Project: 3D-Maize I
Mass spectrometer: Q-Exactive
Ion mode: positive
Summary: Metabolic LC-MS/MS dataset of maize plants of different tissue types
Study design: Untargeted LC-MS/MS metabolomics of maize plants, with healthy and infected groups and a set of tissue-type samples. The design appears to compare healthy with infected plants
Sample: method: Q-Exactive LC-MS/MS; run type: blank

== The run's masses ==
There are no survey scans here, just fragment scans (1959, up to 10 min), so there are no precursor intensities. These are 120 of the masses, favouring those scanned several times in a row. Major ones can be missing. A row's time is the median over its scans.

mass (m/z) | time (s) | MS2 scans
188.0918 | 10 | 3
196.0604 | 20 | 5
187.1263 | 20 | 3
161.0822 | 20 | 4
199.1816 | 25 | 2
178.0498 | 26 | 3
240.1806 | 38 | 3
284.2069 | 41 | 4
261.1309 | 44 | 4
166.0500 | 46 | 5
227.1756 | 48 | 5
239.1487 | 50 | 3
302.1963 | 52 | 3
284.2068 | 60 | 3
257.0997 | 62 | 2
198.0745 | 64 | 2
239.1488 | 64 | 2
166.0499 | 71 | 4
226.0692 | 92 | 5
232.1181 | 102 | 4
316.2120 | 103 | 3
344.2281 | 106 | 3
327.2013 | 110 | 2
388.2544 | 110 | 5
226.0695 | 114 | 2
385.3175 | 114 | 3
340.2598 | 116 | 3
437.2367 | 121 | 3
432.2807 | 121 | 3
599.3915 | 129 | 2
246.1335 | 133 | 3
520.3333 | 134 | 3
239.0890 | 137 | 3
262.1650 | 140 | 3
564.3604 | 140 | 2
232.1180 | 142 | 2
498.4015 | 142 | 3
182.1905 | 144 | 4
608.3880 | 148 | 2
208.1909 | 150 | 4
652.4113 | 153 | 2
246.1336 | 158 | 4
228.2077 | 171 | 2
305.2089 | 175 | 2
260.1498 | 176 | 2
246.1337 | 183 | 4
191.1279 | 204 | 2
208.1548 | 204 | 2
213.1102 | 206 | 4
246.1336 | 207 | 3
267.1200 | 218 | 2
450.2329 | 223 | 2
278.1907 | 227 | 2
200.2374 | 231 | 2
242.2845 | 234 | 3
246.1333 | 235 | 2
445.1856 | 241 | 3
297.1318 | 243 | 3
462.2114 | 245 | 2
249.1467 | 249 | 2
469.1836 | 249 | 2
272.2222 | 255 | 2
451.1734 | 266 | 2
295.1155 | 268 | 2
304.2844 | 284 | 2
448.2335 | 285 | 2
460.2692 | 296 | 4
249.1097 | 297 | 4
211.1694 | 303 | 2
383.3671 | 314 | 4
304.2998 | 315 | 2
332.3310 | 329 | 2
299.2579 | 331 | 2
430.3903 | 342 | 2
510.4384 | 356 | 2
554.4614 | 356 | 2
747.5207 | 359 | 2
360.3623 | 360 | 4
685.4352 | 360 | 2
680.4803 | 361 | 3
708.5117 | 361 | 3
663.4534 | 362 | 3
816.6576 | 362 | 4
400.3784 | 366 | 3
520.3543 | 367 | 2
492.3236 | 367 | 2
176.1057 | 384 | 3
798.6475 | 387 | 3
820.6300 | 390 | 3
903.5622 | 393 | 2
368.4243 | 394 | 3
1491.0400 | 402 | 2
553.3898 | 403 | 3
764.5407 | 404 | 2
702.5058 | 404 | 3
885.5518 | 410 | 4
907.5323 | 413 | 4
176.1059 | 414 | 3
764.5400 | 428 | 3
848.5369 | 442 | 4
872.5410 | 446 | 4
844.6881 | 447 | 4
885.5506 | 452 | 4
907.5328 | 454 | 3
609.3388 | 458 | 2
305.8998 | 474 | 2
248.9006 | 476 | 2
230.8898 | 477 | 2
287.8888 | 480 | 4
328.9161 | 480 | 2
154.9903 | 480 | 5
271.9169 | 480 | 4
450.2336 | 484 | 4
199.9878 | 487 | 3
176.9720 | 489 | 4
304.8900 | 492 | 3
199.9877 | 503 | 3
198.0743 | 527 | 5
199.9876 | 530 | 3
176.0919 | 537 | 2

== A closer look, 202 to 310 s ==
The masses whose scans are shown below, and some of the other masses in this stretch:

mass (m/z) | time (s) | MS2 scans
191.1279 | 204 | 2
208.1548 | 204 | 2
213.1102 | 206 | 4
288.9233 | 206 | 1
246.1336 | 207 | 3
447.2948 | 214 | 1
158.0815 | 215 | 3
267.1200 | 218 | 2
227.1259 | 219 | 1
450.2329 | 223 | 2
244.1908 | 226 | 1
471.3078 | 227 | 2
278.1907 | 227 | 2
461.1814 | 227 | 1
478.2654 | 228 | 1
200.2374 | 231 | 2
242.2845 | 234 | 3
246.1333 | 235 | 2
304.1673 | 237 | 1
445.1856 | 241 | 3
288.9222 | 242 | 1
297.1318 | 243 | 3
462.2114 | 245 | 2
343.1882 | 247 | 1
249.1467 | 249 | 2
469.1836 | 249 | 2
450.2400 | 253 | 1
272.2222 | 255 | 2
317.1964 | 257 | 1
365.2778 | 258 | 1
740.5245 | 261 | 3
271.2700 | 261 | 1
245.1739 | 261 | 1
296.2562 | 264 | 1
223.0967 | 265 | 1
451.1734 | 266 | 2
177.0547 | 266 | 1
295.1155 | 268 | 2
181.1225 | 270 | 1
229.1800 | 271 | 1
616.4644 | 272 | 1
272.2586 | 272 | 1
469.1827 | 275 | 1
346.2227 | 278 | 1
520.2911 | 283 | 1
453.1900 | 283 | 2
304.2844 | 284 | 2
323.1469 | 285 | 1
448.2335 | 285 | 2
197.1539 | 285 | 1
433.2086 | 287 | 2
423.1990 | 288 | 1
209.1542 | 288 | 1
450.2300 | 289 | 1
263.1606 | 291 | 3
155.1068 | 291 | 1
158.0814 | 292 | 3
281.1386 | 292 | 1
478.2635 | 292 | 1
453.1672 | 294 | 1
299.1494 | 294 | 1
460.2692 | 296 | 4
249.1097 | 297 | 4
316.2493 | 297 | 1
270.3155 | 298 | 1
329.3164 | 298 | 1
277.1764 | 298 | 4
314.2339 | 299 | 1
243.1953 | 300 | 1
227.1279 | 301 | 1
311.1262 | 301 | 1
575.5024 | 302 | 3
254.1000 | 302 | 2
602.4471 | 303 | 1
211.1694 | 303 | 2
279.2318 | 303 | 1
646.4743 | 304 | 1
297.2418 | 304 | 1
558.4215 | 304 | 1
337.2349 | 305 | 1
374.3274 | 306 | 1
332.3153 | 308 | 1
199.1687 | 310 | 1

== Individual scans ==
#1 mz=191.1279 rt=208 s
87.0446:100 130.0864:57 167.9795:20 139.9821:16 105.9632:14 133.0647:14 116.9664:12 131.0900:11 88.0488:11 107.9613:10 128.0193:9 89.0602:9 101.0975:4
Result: C9H19O4+; most likely C9H18O4 as [M+H]+. No structure assigned. Some main peaks are unassigned, so the spectrum may be mixed.

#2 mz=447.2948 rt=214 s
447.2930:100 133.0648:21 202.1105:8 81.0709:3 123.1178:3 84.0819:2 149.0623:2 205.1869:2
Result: Small ions: 123.1178 C9H15+, 84.0819 C5H10N+, 81.0709 C6H9+.

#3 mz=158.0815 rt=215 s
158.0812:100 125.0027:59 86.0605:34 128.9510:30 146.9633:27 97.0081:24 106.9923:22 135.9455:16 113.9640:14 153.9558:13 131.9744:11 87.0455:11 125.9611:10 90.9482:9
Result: Composition C7H12NO3+; not identified further. Another ion of the same compound would help confirm this. Some main peaks are unassigned, so the spectrum may be mixed.

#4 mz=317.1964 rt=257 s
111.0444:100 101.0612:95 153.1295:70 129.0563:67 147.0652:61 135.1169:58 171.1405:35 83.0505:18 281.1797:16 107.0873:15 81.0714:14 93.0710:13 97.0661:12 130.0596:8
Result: C16H29O6+; most likely C16H28O6 as [M+H]+. No structure assigned.
Assigned peaks: 81.0714 C6H9+; 83.0505 C5H7O+; 93.0710 C7H9+; 97.0661 C6H9O+; 101.0612 C5H9O2+; 107.0873 C8H11+; 111.0444 C6H7O2+; 129.0563 C6H9O3+ (C10H20O3 lost); 135.1169 C10H15+ (C6H14O6 lost); 147.0652 C6H11O4+ (C10H18O2 lost)

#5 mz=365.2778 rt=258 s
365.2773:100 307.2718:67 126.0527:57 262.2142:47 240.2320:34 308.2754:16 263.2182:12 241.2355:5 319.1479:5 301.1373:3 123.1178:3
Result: [M+Na]+ of C19H38N2O3: Lauramidopropyl betaine, CCCCCCCCCCCC(=O)NCCC[N+](C)(C)CC(=O)[O-], or an isomer much like it.
Assigned peaks: 123.1178 C9H15+; 126.0527 C4H9NNaO2+; 240.2320 C15H30NO+ (C4H8NNaO2 lost); 262.2142 C15H29NNaO+ (C4H9NO2 lost); 307.2718 C17H36N2NaO+ (C2H2O2 lost); 365.2773 precursor

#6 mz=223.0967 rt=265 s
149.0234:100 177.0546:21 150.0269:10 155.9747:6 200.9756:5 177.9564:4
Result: Best structure, with high confidence: Diethyl phthalate, CCOC(=O)c1ccccc1C(=O)OCC (C12H14O4, [M+H]+). Likely class: Benzene and substituted derivatives.
Assigned peaks: 149.0234 C8H5O3+ (C4H10O lost); 177.0546 C10H9O3+ (C2H6O lost)
Structure candidates for C12H14O4 [M+H]+, most likely first: Diethyl phthalate, CCOC(=O)c1ccccc1C(=O)OCC (91%); other (9%)

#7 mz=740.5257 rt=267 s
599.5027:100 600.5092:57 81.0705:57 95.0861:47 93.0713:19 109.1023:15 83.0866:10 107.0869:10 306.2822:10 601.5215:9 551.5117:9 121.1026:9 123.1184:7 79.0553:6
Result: Level 3: PE 36:4 | C41H74NO8P | [M+H]+. Sum composition; the individual chains are not resolved.
Assigned peaks: 79.0553 C6H7+; 81.0705 C6H9+; 83.0866 C6H11+; 93.0713 C7H9+; 95.0861 C7H11+; 107.0869 C8H11+; 109.1023 C8H13+; 121.1026 C9H13+; 123.1184 C9H15+; 306.2822 C20H36NO+; 599.5027 C39H67O4+ (C2H8NO4P lost); 600.5092 C35H71NO4P+ (C6H4O4 lost); 601.5215 C39H69O4+ (C2H6NO4P lost)

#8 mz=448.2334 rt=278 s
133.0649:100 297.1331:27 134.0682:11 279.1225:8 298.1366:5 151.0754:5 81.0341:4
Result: C24H34NO7+; most likely C24H30O7 as [M+NH4]+. No structure assigned.
Assigned peaks: 81.0341 C5H5O+; 133.0649 C9H9O+; 151.0754 C9H11O2+; 279.1225 C15H19O5+ (C9H15NO2 lost); 297.1331 C15H21O6+ (C9H13NO lost)

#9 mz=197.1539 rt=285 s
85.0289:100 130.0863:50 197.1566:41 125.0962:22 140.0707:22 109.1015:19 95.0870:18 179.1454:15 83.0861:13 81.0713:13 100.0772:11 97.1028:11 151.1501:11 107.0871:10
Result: Composition C12H21O2+; not identified further.
Assigned peaks: 81.0713 C6H9+ (C6H12O2 lost); 83.0861 C6H11+ (C6H10O2 lost); 85.0289 C4H5O2+ (C8H16 lost); 95.0870 C7H11+ (C5H10O2 lost); 97.1028 C7H13+ (C5H8O2 lost); 107.0871 C8H11+ (C4H10O2 lost); 109.1015 C8H13+ (C4H8O2 lost); 125.0962 C8H13O+ (C4H8O lost); 151.1501 C11H19+ (CH2O2 lost); 197.1566 precursor

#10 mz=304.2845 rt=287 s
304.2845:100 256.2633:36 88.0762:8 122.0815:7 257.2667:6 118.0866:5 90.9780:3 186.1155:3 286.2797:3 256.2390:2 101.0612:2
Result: Composition C17H38NO3+; not identified further.
Assigned peaks: 88.0762 C4H10NO+; 101.0612 C5H9O2+; 118.0866 C5H12NO2+ (C12H26O lost); 122.0815 C4H12NO3+ (C13H26 lost); 256.2633 C16H34NO+ (CH4O2 lost); 304.2845 precursor

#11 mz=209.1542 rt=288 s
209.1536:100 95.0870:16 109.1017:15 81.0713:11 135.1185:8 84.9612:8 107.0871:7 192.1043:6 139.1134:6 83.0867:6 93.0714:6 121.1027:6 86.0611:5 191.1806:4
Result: Composition C13H21O2+; not identified further.
Assigned peaks: 81.0713 C6H9+ (C7H12O2 lost); 83.0867 C6H11+ (C7H10O2 lost); 93.0714 C7H9+ (C6H12O2 lost); 95.0870 C7H11+ (C6H10O2 lost); 107.0871 C8H11+ (C5H10O2 lost); 109.1017 C8H13+ (C5H8O2 lost); 121.1027 C9H13+ (C4H8O2 lost); 135.1185 C10H15+ (C3H6O2 lost); 139.1134 C9H15O+ (C4H6O lost); 209.1536 precursor

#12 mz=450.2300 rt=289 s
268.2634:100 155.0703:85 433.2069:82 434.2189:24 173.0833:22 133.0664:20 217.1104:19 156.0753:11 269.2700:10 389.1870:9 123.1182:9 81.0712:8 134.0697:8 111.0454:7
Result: Composition C20H36NO10+; not identified further. Likely class: Carboxylic acids and derivatives.
Assigned peaks: 81.0712 C6H9+; 111.0454 C6H7O2+; 123.1182 C9H15+; 133.0664 C9H9O+; 155.0703 C8H11O3+; 433.2069 C20H33O10+ (NH3 lost)

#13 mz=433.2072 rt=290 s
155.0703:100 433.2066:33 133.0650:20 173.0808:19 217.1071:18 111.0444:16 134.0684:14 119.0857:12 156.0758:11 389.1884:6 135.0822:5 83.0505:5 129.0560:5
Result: Composition C20H33O10+; not identified further. Another ion of the same compound would help confirm this.
Assigned peaks: 83.0505 C5H7O+; 111.0444 C6H7O2+; 119.0857 C9H11+; 129.0560 C6H9O3+; 133.0650 C9H9O+; 135.0822 C9H11O+; 155.0703 C8H11O3+; 173.0808 C8H13O4+; 217.1071 C10H17O5+; 433.2066 precursor

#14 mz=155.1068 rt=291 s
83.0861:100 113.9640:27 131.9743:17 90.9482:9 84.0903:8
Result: Composition C9H15O2+; not identified further.
Assigned peaks: 83.0861 C6H11+ (C3H4O2 lost)
Structure candidates for C9H14O2 [M+H]+, most likely first: [(E)-hex-3-enyl] prop-2-enoate, C=CC(=O)OCCC=CCC (21%); other (79%)

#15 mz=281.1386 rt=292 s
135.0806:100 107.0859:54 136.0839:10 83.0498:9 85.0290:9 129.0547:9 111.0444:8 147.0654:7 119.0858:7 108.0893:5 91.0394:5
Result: Composition C15H21O5+; not identified further.
Assigned peaks: 83.0498 C5H7O+ (C10H14O4 lost); 85.0290 C4H5O2+ (C11H16O3 lost); 91.0394 C3H7O3+ (C12H14O2 lost); 107.0859 C8H11+ (C7H10O5 lost); 111.0444 C6H7O2+ (C9H14O3 lost); 119.0858 C9H11+ (C6H10O5 lost); 129.0547 C6H9O3+ (C9H12O2 lost); 135.0806 C9H11O+ (C6H10O4 lost); 147.0654 C6H11O4+ (C9H10O lost)
Structure candidates for C15H22O6 [M+H-H2O]+, most likely first: Cc1ccc(C2OC(CO)C(O)C(C(O)CO)O2)cc1C (9%); Cc1ccc(C2OCC(O)C(C(O)C(O)CO)O2)c(C)c1 (5%); other (86%)

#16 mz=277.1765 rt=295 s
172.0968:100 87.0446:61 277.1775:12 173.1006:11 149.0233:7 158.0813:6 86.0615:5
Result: Ion formula probably C12H25N2O5+.
Assigned peaks: 86.0615 C4H8NO+ (C8H17NO4 lost); 87.0446 C4H7O2+ (C8H18N2O3 lost); 149.0233 C8H5O3+; 158.0813 C7H12NO3+ (C5H13NO2 lost); 172.0968 C8H14NO3+ (C4H11NO2 lost); 277.1775 precursor

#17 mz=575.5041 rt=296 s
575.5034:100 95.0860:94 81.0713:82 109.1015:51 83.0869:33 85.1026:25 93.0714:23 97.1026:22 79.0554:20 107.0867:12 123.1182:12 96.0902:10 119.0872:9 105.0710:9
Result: Ion formula probably C37H67O4+. The call may need more than this one scan.
Assigned peaks: 79.0554 C6H7+; 81.0713 C6H9+; 83.0869 C6H11+; 85.1026 C6H13+; 93.0714 C7H9+; 95.0860 C7H11+; 97.1026 C7H13+; 105.0710 C8H9+; 107.0867 C8H11+; 109.1015 C8H13+; 119.0872 C9H11+; 123.1182 C9H15+; 575.5034 precursor

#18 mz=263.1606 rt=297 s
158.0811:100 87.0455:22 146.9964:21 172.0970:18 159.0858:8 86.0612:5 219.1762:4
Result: Ion formula probably C11H23N2O5+. This scan alone may not settle the call.
Assigned peaks: 86.0612 C4H8NO+ (C7H15NO4 lost); 87.0455 C4H7O2+ (C7H16N2O3 lost); 158.0811 C7H12NO3+ (C4H11NO2 lost); 172.0970 C8H14NO3+ (C3H9NO2 lost)

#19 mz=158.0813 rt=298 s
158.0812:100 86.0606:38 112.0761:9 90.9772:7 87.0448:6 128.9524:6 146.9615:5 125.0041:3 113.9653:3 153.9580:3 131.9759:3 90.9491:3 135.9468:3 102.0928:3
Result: Ion formula probably C7H12NO3+. May be an in-source fragment.
Assigned peaks: 86.0606 C4H8NO+ (C3H4O2 lost); 87.0448 C4H7O2+ (C3H5NO lost); 102.0928 C5H12NO+ (C2O2 lost); 112.0761 C6H10NO+ (CH2O2 lost); 158.0812 precursor

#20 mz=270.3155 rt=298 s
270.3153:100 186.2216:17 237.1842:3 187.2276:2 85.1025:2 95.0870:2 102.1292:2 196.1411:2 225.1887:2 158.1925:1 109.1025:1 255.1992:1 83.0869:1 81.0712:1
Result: Composition C18H40N+; not identified further. Likely class: Organonitrogen compounds.
Assigned peaks: 83.0869 C6H11+; 85.1025 C6H13+ (C12H27N lost); 102.1292 C6H16N+ (C12H24 lost); 186.2216 C12H28N+ (C6H12 lost); 270.3153 precursor

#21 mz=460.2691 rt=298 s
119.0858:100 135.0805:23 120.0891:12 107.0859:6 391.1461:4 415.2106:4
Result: C26H38NO6+; most likely C26H34O6 as [M+NH4]+. No structure assigned. This scan alone may not settle the call.
Assigned peaks: 107.0859 C8H11+; 119.0858 C9H11+; 135.0805 C9H11O+; 415.2106 C24H31O6+ (C2H7N lost)

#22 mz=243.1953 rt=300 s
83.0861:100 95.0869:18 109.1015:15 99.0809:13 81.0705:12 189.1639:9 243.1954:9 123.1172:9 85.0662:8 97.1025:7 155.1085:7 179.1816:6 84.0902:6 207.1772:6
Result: C14H27O3+; most likely C14H26O3 as [M+H]+. No structure assigned.
Assigned peaks: 81.0705 C6H9+ (C8H18O3 lost); 83.0861 C6H11+ (C8H16O3 lost); 85.0662 C5H9O+ (C9H18O2 lost); 95.0869 C7H11+ (C7H16O3 lost); 97.1025 C7H13+ (C7H14O3 lost); 99.0809 C6H11O+ (C8H16O2 lost); 109.1015 C8H13+ (C6H14O3 lost); 123.1172 C9H15+ (C5H12O3 lost); 155.1085 C9H15O2+ (C5H12O lost); 179.1816 C13H23+ (CH2O2 + H2O lost); 189.1639 C14H21+ (3 H2O lost); 243.1954 precursor

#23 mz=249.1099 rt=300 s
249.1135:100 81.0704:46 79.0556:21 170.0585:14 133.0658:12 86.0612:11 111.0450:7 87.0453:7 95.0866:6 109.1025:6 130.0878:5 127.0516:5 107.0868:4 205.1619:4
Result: Small ions: 130.0878 C6H12NO2+, 109.1025 C8H13+, 107.0868 C8H11+, 95.0866 C7H11+, 87.0453 C4H7O2+, 86.0612 C4H8NO+, 81.0704 C6H9+, 79.0556 C6H7+.

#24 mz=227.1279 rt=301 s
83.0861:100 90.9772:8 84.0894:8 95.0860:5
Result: Tentatively 1,6-Bis(acryloyloxy)hexane, C=CC(=O)OCCCCCCOC(=O)C=C or a related isomer (C12H18O4, [M+H]+).
Assigned peaks: 83.0861 C6H11+ (C6H8O4 lost); 95.0860 C7H11+ (C5H8O4 lost)
Structure candidates for C12H18O4 [M+H]+, most likely first: 1,6-Bis(acryloyloxy)hexane, C=CC(=O)OCCCCCCOC(=O)C=C (47%); (3-methyl-5-prop-2-enoyloxypentyl) prop-2-enoate, C=CC(=O)OCCC(C)CCOC(=O)C=C (8%); 5-prop-2-enoyloxyhexyl prop-2-enoate, C=CC(=O)OCCCCC(C)OC(=O)C=C (4%); 2-prop-2-enoyloxyhexyl prop-2-enoate, C=CC(=O)OCC(CCCC)OC(=O)C=C (4%); other (37%)

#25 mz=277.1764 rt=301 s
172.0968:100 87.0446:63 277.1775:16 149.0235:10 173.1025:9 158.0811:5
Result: Ion formula probably C12H25N2O5+.
Assigned peaks: 87.0446 C4H7O2+ (C8H18N2O3 lost); 149.0235 C8H5O3+; 158.0811 C7H12NO3+ (C5H13NO2 lost); 172.0968 C8H14NO3+ (C4H11NO2 lost); 277.1775 precursor

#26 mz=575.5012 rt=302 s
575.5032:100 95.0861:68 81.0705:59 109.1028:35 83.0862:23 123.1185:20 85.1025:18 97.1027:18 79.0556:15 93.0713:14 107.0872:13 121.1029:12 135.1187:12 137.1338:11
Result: Small ions: 137.1338 C10H17+, 135.1187 C10H15+, 123.1185 C9H15+, 121.1029 C9H13+, 109.1028 C8H13+, 107.0872 C8H11+, 97.1027 C7H13+, 95.0861 C7H11+, 93.0713 C7H9+, 85.1025 C6H13+, 83.0862 C6H11+, 81.0705 C6H9+, 79.0556 C6H7+. Candidate ion formulas, none certain: C37H67O4+ 0.50.

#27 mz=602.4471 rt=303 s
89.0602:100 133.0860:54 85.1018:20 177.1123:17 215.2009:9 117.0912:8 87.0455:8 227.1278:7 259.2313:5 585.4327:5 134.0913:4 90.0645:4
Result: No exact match. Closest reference: Polidocanol, CCCCCCCCCCCCOCCOCCOCCOCCOCCOCCOCCOCCOCCO ([M+NH4]+ 600.4681), shifted by +1.9793 (+O -CH2). So [M+NH4]+ of C29H60O11. The link is tentative.
Assigned peaks: 85.1018 C6H13+; 87.0455 C4H7O2+; 89.0602 C4H9O2+; 117.0912 C6H13O2+; 133.0860 C6H13O3+; 177.1123 C8H17O4+; 215.2009 C13H27O2+

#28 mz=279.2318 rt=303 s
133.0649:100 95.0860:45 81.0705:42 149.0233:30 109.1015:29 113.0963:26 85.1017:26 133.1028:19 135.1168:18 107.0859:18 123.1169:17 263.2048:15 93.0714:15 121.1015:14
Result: Composition C18H31O2+; not identified further.
Assigned peaks: 81.0705 C6H9+ (C12H22O2 lost); 85.1017 C6H13+ (C12H18O2 lost); 93.0714 C7H9+ (C11H22O2 lost); 95.0860 C7H11+ (C11H20O2 lost); 107.0859 C8H11+ (C10H20O2 lost); 109.1015 C8H13+ (C10H18O2 lost); 113.0963 C7H13O+ (C11H18O lost); 121.1015 C9H13+ (C9H18O2 lost); 123.1169 C9H15+ (C9H16O2 lost); 133.0649 C9H9O+; 133.1028 C10H13+ (C8H18O2 lost); 135.1168 C10H15+ (C8H16O2 lost)

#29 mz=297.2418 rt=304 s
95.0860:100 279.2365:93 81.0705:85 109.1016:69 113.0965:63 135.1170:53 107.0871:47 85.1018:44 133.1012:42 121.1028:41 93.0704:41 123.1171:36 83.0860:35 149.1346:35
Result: Composition C18H33O3+; not identified further.
Assigned peaks: 81.0705 C6H9+; 83.0860 C6H11+; 85.1018 C6H13+; 93.0704 C7H9+; 95.0860 C7H11+; 107.0871 C8H11+ (C10H22O3 lost); 109.1016 C8H13+ (C10H20O3 lost); 113.0965 C7H13O+ (C11H20O2 lost); 121.1028 C9H13+ (C9H20O3 lost); 123.1171 C9H15+ (C9H18O3 lost); 133.1012 C10H13+; 135.1170 C10H15+ (C8H18O3 lost)

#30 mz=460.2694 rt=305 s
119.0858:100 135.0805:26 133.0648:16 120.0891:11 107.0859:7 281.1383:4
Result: C26H38NO6+; most likely C26H34O6 as [M+NH4]+. No structure assigned. This scan alone may not settle the call.
Assigned peaks: 107.0859 C8H11+; 119.0858 C9H11+; 133.0648 C9H9O+; 135.0805 C9H11O+; 281.1383 C15H21O5+ (C11H17NO lost)

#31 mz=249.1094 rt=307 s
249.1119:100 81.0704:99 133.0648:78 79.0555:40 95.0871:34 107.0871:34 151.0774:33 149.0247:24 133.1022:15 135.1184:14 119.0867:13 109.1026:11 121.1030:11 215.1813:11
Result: Appears at about the same time as scan 24, and together they fit one molecule, C12H18O4, as [M+H]+ there and [M+Na]+ here. That would make the ion C12H18NaO4+.
Assigned peaks: 79.0555 C6H7+ (C6H11NaO4 lost); 81.0704 C6H9+ (C6H9NaO4 lost); 95.0871 C7H11+ (C5H7NaO4 lost); 107.0871 C8H11+ (C4H7NaO4 lost); 109.1026 C8H13+ (C4H5NaO4 lost); 119.0867 C9H11+ (C3H7NaO4 lost); 121.1030 C9H13+ (C3H5NaO4 lost); 133.0648 C9H9O+; 133.1022 C10H13+ (C2H5NaO4 lost); 135.1184 C10H15+ (C2H3NaO4 lost); 249.1119 precursor

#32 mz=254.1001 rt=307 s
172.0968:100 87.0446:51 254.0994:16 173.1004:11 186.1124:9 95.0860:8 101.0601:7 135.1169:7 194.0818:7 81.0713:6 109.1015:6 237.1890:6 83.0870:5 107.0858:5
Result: [M+Na]+ of C10H17NO5; best candidate, uncertain: 2-[acetyl(2-acetyloxyethyl)amino]ethyl acetate, CC(=O)OCCN(CCOC(C)=O)C(C)=O.
Assigned peaks: 81.0713 C6H9+ (C4H8NNaO5 lost); 83.0870 C6H11+ (C4H6NNaO5 lost); 87.0446 C4H7O2+ (C6H10NNaO3 lost); 95.0860 C7H11+ (C3H6NNaO5 lost); 101.0601 C5H9O2+ (C5H8NNaO3 lost); 107.0858 C8H11+ (C2H6NNaO5 lost); 109.1015 C8H13+ (C2H4NNaO5 lost); 172.0968 C8H14NO3+ (C2H3NaO2 lost); 194.0818 C10H12NO3+; 254.0994 precursor
Structure candidates for C10H17NO5 [M+Na]+, most likely first: 2-[acetyl(2-acetyloxyethyl)amino]ethyl acetate, CC(=O)OCCN(CCOC(C)=O)C(C)=O (61%); other (39%)

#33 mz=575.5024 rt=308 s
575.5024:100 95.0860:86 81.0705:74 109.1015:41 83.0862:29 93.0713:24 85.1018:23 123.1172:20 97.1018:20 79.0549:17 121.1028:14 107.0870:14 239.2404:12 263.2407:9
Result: Ion formula probably C37H67O4+. This scan alone may not settle the call.
Assigned peaks: 79.0549 C6H7+; 81.0705 C6H9+; 83.0862 C6H11+; 85.1018 C6H13+; 93.0713 C7H9+; 95.0860 C7H11+; 97.1018 C7H13+; 107.0870 C8H11+; 109.1015 C8H13+; 121.1028 C9H13+; 123.1172 C9H15+; 575.5024 precursor

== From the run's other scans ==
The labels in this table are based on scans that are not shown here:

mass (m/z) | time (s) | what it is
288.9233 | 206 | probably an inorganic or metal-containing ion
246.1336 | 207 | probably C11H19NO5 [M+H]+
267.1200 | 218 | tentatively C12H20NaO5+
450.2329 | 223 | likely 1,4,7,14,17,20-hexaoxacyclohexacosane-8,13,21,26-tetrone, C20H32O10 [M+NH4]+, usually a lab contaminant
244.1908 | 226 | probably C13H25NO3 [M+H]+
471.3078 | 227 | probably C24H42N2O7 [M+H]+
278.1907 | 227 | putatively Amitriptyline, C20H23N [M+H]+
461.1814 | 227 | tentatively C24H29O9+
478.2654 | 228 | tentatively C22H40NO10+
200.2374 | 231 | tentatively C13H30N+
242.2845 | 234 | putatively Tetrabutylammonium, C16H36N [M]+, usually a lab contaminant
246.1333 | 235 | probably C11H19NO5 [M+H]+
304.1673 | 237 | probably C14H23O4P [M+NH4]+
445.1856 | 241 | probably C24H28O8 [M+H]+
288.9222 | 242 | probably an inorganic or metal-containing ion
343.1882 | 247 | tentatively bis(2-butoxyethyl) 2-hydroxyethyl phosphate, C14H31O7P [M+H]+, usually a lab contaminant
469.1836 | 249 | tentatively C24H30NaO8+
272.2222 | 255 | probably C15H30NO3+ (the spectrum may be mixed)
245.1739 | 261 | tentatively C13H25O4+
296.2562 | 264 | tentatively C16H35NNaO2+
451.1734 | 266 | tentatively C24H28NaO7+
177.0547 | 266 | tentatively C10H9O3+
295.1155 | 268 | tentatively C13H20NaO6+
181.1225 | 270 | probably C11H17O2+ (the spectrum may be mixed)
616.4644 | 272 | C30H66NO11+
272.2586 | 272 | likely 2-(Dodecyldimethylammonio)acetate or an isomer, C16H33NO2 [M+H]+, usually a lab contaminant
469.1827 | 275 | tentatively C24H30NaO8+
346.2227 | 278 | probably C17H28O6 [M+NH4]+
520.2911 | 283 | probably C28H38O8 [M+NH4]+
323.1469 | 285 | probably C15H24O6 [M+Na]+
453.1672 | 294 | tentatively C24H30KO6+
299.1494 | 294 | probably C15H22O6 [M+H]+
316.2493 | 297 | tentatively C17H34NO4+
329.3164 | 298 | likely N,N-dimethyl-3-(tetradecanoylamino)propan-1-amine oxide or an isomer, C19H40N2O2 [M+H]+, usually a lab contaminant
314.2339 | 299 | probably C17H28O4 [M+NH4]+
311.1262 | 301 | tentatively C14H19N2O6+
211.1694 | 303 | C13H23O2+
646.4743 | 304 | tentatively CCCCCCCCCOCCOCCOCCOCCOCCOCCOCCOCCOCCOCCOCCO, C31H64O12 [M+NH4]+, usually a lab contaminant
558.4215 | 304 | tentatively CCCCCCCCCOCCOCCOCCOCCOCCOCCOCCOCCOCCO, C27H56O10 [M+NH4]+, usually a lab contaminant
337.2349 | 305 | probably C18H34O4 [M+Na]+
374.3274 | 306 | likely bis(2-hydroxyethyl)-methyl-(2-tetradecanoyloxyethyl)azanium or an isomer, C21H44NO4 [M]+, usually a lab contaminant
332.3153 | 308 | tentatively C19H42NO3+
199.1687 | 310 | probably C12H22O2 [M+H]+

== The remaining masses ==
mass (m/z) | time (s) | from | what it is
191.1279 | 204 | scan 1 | probably C9H18O4 [M+H]+ (the spectrum may be mixed)
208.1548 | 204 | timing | probably [M+NH4]+ of the molecule that gives 191.1279 (C9H18O4)
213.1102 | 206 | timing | probably [M+Na]+ of the molecule that gives 191.1279 (C9H18O4)
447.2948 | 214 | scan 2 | no label
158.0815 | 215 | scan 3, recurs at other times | probably C7H12NO3+ (the spectrum may be mixed) (perhaps background, or a peak's tail)
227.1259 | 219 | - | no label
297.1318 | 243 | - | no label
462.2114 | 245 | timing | probably [M+NH4]+ of the molecule that gives 445.1856 (C24H28O8)
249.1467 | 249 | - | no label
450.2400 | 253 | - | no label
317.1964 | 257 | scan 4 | probably C16H28O6 [M+H]+
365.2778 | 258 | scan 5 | Lauramidopropyl betaine or an isomer, C19H38N2O3 [M+Na]+, usually a lab contaminant
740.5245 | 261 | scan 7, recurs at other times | PE 36:4, C41H74NO8P [M+H]+ (perhaps background, or a peak's tail)
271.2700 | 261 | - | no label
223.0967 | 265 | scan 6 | Diethyl phthalate, C12H14O4 [M+H]+, usually a lab contaminant
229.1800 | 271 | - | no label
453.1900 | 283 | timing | probably [M+Na]+ of the molecule that gives 448.2335 (C24H30O7)
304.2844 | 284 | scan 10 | C17H38NO3+
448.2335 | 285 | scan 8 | probably C24H30O7 [M+NH4]+
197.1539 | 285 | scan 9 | C12H21O2+
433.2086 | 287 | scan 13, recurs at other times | probably C20H33O10+ (perhaps background, or a peak's tail)
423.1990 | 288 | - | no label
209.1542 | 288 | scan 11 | C13H21O2+
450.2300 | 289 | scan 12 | C20H36NO10+
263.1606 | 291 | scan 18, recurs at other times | tentatively C11H23N2O5+ (perhaps background, or a peak's tail)
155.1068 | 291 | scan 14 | C9H15O2+
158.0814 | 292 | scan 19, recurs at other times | tentatively C7H12NO3+ (perhaps background, or a peak's tail)
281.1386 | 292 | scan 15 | C15H21O5+
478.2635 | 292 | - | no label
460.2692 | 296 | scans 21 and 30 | probably C26H34O6 [M+NH4]+
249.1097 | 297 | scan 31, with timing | probably [M+Na]+ of the molecule that gives 227.1279 (tentatively 1,6-Bis(acryloyloxy)hexane or an isomer), usually a lab contaminant
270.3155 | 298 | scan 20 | C18H40N+
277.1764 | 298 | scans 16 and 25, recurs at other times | tentatively C12H25N2O5+ (perhaps background, or a peak's tail)
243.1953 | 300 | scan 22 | probably C14H26O3 [M+H]+
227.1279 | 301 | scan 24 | tentatively 1,6-Bis(acryloyloxy)hexane or an isomer, C12H18O4 [M+H]+, usually a lab contaminant
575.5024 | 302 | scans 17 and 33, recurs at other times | tentatively C37H67O4+ (perhaps background, or a peak's tail)
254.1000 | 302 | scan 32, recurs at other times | tentatively 2-[acetyl(2-acetyloxyethyl)amino]ethyl acetate, C10H17NO5 [M+Na]+, usually a lab contaminant (perhaps background, or a peak's tail)
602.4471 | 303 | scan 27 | probably C29H60O11 [M+NH4]+, in a PEG-type series, so probably a contaminant
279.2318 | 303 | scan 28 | C18H31O2+
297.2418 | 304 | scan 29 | C18H33O3+

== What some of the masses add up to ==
- At 204 s, 3 masses probably come from one molecule, C9H18O4: 191.1279 [M+H]+, 213.1102 [M+Na]+ and 208.1548 [M+NH4]+.
- At 241 s, 2 masses probably come from one molecule, C24H28O8: 445.1856 [M+H]+ and 462.2114 [M+NH4]+.
- At 285 s, 2 masses probably come from one molecule, C24H30O7: 448.2335 [M+NH4]+ and 453.1900 [M+Na]+.
- At 301 s, 2 masses probably come from one molecule, tentatively 1,6-Bis(acryloyloxy)hexane or an isomer (C12H18O4), usually a lab contaminant: 227.1279 [M+H]+ and 249.1097 [M+Na]+.